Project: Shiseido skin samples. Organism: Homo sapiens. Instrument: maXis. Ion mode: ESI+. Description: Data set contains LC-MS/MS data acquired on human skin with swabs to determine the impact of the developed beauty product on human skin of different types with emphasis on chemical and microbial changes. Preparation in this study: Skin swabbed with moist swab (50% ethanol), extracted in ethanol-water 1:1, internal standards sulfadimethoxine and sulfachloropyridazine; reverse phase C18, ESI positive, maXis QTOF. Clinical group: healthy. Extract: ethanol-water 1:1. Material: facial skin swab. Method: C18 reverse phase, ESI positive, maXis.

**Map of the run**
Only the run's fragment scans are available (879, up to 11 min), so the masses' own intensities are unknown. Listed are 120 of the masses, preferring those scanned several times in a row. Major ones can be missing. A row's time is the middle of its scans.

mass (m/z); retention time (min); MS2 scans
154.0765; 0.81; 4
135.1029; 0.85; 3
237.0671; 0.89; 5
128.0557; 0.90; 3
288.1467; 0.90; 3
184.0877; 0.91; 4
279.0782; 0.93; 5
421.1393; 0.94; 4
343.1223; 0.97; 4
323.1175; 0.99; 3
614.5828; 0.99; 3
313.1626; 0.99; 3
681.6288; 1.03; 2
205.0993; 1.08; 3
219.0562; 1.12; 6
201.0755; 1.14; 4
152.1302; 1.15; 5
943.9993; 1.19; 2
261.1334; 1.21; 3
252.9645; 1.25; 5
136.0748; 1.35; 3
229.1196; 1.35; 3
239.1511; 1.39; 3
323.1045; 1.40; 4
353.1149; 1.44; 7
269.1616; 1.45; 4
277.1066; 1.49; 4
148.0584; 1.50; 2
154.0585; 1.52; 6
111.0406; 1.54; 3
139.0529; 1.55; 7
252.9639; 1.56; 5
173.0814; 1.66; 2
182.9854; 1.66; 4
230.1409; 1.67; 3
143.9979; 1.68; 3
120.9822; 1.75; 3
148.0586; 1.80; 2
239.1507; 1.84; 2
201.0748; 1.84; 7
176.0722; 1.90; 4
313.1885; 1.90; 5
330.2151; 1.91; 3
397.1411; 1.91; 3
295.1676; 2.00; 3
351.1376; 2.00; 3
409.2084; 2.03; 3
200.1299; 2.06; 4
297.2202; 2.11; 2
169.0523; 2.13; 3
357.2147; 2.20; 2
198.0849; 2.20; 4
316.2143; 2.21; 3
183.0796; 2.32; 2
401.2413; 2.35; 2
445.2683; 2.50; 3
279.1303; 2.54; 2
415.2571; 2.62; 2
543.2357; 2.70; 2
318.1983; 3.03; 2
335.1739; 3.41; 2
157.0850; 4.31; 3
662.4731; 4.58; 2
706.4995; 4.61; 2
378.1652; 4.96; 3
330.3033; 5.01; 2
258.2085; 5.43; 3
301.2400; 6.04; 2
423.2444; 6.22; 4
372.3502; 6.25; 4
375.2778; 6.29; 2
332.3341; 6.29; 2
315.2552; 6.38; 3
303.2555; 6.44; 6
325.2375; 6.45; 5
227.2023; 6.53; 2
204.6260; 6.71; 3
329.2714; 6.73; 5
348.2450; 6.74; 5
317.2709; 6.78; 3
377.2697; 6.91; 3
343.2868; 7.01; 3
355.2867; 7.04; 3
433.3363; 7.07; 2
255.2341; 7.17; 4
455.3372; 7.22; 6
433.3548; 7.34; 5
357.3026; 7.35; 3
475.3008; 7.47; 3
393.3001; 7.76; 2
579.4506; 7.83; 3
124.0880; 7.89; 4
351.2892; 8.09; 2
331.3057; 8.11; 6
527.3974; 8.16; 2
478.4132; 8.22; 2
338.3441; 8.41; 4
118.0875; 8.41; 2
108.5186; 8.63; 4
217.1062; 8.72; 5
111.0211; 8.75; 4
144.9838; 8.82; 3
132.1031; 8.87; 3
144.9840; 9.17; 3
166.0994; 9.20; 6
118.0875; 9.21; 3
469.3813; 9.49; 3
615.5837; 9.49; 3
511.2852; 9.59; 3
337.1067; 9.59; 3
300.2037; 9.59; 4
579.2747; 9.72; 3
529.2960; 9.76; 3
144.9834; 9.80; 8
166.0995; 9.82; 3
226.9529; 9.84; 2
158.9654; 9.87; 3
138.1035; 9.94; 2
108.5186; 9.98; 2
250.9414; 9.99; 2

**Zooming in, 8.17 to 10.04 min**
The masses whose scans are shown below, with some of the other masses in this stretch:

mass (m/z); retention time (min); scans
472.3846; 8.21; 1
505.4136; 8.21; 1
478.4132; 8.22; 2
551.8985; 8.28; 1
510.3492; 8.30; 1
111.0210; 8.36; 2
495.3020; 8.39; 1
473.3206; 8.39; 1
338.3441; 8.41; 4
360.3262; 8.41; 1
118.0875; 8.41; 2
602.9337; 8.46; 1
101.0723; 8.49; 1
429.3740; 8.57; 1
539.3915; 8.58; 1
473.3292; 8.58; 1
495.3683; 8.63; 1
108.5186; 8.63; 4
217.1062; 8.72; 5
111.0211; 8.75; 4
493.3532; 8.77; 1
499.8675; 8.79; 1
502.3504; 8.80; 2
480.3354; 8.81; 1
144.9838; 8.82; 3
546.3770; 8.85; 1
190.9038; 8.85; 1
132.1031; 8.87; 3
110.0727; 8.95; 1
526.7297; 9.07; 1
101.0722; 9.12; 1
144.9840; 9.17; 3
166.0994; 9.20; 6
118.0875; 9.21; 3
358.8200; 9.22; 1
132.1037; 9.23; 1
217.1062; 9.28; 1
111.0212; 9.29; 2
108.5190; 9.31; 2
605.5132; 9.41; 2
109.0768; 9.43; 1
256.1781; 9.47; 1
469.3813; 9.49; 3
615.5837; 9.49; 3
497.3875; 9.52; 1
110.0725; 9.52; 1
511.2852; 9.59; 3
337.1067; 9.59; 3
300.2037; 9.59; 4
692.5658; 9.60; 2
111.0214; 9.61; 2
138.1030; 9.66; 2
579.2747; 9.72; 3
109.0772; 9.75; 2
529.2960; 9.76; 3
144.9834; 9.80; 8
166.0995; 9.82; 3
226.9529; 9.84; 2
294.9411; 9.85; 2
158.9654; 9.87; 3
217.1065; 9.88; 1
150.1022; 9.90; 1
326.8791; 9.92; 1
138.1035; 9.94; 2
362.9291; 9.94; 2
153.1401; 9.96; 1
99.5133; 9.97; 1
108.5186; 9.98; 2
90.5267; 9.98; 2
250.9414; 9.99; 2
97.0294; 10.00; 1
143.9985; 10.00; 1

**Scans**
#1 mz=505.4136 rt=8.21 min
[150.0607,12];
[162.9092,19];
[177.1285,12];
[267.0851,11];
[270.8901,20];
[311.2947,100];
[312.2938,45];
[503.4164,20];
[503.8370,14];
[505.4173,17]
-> Tentative composition C28H57O7+. This ion alone may not settle the call. Much of the strong signal is not assigned to this ion.

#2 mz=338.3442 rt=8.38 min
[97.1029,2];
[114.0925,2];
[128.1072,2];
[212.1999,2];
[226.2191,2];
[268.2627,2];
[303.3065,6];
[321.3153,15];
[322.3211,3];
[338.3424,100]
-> [M+H]+ of FA 22:1 amide, C22H43NO.
Fragment ions:
- 97.1029 C7H13+
- 114.0925 C6H12NO+
- 128.1072 C7H14NO+
- 212.1999 C13H26NO+
- 226.2191 C14H28NO+
- 268.2627 C17H34NO+ loss of C5H10
- 303.3065 C22H39+ loss of H2O + NH3
- 321.3153 C22H41O+ loss of NH3
- 338.3424 precursor

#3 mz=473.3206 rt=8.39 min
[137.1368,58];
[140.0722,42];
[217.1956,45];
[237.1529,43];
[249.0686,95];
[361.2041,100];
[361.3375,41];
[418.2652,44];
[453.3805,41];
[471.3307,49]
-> Ion formula C29H46O3P+; adduct and structure open. A better scan would help confirm this. Much of the strong signal is not assigned to this ion.

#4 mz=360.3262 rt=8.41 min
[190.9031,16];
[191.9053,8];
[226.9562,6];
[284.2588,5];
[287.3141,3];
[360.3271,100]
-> Appears at about the same time as scan 2, and together they fit one molecule, C22H43NO, as [M+H]+ there and [M+Na]+ here. That would make the ion C22H43NNaO+.

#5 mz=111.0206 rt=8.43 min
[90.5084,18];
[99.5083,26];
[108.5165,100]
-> Tentative composition C2H8O3P+. A better scan would help confirm this.

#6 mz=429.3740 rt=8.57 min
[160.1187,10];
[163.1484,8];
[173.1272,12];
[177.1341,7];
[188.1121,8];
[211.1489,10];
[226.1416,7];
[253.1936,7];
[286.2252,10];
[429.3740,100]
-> Tentative composition C29H49O2+. A better scan would help confirm this.

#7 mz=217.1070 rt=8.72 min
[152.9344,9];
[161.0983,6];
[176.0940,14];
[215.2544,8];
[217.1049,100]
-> Likely inorganic or metal-containing ion. A better scan would help confirm this.

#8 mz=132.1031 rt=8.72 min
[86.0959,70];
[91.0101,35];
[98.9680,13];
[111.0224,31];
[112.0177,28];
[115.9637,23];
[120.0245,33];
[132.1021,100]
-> Likely formula C6H13NO2 ([M+H]+, ion C6H14NO2+).

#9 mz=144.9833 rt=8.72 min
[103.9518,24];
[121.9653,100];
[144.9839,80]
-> Tentative composition C5H2N2NaS+. A better scan would help confirm this.

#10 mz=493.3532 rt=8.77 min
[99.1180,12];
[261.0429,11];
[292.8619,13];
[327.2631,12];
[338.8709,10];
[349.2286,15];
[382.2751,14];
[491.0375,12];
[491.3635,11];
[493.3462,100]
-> Tentative composition C27H50NaO6+. A better scan would help confirm this.

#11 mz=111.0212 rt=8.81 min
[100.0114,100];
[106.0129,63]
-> Tentative composition C2H8O3P+. A better scan would help confirm this.

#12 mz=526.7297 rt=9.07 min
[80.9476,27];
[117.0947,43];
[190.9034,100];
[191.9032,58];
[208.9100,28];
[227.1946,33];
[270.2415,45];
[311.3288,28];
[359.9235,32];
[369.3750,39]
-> Likely inorganic or metal-containing ion. A better scan would help confirm this.

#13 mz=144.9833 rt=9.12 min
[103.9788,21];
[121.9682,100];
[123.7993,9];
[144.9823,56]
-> Ion formula C5H2N2NaS+; adduct and structure open. A better scan would help confirm this. Much of the strong signal is not assigned to this ion.

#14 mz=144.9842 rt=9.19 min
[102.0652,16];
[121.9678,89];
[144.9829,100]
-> Tentative composition C5H2N2NaS+. A better scan would help confirm this. Much of the strong signal is not assigned to this ion.

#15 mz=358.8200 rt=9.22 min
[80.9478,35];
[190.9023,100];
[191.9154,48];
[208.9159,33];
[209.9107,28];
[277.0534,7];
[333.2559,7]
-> Likely inorganic or metal-containing ion.

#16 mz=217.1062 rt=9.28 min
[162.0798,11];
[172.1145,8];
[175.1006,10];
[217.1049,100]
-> Likely inorganic or metal-containing ion. A better scan would help confirm this.

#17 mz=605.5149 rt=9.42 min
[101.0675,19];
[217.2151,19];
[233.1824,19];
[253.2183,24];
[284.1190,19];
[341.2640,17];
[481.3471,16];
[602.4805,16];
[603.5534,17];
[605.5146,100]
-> Tentative composition C36H70NaO5+. This ion alone may not settle the call.

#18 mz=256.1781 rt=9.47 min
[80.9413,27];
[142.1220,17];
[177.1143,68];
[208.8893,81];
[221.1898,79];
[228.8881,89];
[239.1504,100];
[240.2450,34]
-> Tentative composition C10H26NO6+. A better scan would help confirm this. Much of the strong signal is not assigned to this ion.

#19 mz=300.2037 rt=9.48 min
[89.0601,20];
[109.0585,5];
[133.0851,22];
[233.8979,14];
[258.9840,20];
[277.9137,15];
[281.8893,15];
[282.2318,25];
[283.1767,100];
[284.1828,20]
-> [M+NH4]+ of C12H26O7; best candidate, uncertain: Hexaethylene glycol, OCCOCCOCCOCCOCCOCCO. A better scan would help confirm this.
Fragment ions:
- 89.0601 C4H9O2+
- 133.0851 C6H13O3+
- 283.1767 C12H27O7+ loss of NH3
Candidates for C12H26O7 [M+NH4]+, with the chance of each:
- Hexaethylene glycol, OCCOCCOCCOCCOCCOCCO: 0.64
- other: 0.36

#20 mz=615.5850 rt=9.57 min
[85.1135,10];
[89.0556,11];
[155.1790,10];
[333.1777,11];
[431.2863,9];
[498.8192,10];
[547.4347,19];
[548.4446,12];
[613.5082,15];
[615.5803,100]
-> Tentative composition C38H76N2NaO2+. This ion alone may not settle the call.

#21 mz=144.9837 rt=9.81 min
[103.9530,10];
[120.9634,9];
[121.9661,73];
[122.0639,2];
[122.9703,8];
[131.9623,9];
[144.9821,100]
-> Tentative composition C5H2N2NaS+. A better scan would help confirm this.

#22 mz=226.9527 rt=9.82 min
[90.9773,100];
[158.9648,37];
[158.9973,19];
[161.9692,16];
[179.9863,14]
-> Likely salt cluster ion. A better scan would help confirm this.

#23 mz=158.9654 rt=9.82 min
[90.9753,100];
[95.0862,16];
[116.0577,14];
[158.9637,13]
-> Likely salt cluster ion. A better scan would help confirm this.

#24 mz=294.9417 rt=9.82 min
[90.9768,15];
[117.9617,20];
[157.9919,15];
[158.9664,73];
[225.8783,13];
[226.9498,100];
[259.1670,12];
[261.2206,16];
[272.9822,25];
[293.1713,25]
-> Likely salt cluster ion. A better scan would help confirm this.

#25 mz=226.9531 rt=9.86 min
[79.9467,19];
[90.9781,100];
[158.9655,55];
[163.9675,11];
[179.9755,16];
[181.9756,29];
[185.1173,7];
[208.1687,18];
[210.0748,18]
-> Likely salt cluster ion. A better scan would help confirm this.

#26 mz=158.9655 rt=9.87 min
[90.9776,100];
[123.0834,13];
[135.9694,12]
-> Likely salt cluster ion. A better scan would help confirm this.

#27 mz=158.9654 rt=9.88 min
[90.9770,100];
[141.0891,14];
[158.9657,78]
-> Likely salt cluster ion. A better scan would help confirm this.

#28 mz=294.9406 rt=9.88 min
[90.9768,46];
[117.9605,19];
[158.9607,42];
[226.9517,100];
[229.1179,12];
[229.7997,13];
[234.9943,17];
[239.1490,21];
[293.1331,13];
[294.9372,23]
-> Likely salt cluster ion.

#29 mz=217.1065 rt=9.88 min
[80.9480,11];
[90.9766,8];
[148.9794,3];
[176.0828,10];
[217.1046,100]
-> Likely inorganic or metal-containing ion. A better scan would help confirm this.

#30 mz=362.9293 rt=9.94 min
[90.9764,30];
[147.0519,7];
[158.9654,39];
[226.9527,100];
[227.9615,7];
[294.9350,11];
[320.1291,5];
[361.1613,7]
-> Likely salt cluster ion.

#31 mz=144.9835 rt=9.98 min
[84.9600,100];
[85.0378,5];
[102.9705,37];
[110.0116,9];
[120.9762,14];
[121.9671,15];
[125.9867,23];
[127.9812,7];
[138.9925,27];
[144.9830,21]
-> Likely inorganic or metal-containing ion.

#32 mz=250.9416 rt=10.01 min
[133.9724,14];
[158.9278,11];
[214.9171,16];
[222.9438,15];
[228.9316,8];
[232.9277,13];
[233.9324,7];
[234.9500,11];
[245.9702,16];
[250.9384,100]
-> Tentative composition C4H5NaO7PS+. A better scan would help confirm this.

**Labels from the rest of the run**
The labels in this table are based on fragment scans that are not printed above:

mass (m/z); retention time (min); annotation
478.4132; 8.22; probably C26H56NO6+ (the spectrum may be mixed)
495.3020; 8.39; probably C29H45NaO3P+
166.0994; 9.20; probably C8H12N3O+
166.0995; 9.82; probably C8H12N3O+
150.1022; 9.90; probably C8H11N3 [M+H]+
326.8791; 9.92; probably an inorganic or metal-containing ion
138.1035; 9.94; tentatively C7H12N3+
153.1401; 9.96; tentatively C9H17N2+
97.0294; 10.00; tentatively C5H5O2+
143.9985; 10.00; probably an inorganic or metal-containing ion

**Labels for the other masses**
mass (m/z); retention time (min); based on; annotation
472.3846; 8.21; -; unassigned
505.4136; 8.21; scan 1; tentatively C28H57O7+ (the spectrum may be mixed)
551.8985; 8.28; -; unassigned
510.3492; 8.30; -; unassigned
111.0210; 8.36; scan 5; tentatively C2H8O3P+
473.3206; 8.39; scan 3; probably C29H46O3P+ (the spectrum may be mixed)
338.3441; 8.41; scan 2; FA 22:1 amide, C22H43NO [M+H]+, usually a lab contaminant
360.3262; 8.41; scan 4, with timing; probably [M+Na]+ of the molecule that gives 338.3441 (FA 22:1 amide), usually a lab contaminant
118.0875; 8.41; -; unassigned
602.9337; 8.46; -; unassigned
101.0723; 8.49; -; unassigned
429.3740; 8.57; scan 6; tentatively C29H49O2+
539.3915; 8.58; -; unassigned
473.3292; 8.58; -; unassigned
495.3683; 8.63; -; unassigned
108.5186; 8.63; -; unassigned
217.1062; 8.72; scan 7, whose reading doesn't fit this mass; unassigned
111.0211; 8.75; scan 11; tentatively C2H8O3P+
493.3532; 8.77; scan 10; tentatively C27H50NaO6+
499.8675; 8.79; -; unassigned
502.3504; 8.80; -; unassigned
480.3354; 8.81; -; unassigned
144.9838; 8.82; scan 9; tentatively C5H2N2NaS+
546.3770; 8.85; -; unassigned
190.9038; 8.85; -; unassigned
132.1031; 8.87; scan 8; probably C6H13NO2 [M+H]+
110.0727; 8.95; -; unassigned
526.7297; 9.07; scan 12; probably an inorganic or metal-containing ion
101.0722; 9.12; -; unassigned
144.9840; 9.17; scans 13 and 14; probably C5H2N2NaS+ (the spectrum may be mixed)
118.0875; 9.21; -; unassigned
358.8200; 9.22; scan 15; probably an inorganic or metal-containing ion
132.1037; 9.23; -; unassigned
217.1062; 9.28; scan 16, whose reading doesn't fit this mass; unassigned
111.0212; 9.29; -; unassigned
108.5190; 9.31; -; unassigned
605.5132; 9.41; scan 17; tentatively C36H70NaO5+
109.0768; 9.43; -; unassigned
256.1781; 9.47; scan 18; tentatively C10H26NO6+ (the spectrum may be mixed)
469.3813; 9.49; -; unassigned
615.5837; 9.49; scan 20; tentatively C38H76N2NaO2+
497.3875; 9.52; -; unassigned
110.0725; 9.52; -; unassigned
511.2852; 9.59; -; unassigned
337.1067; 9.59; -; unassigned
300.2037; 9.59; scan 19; tentatively Hexaethylene glycol, C12H26O7 [M+NH4]+, usually a lab contaminant
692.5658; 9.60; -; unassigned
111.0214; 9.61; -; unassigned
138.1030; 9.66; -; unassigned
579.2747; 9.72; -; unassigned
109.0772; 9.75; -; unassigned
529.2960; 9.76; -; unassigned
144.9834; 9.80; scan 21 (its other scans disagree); tentatively C5H2N2NaS+
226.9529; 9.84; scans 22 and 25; probably a salt cluster ion
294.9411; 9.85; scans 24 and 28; probably a salt cluster ion
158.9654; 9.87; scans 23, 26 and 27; probably a salt cluster ion
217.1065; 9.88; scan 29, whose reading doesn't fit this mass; unassigned
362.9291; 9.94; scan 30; probably a salt cluster ion
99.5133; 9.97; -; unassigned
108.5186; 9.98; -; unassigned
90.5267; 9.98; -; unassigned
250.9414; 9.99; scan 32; tentatively C4H5NaO7PS+

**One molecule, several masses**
- At 8.41 min, 2 masses probably come from one molecule, FA 22:1 amide (C22H43NO), usually a lab contaminant: 338.3441 [M+H]+ and 360.3262 [M+Na]+.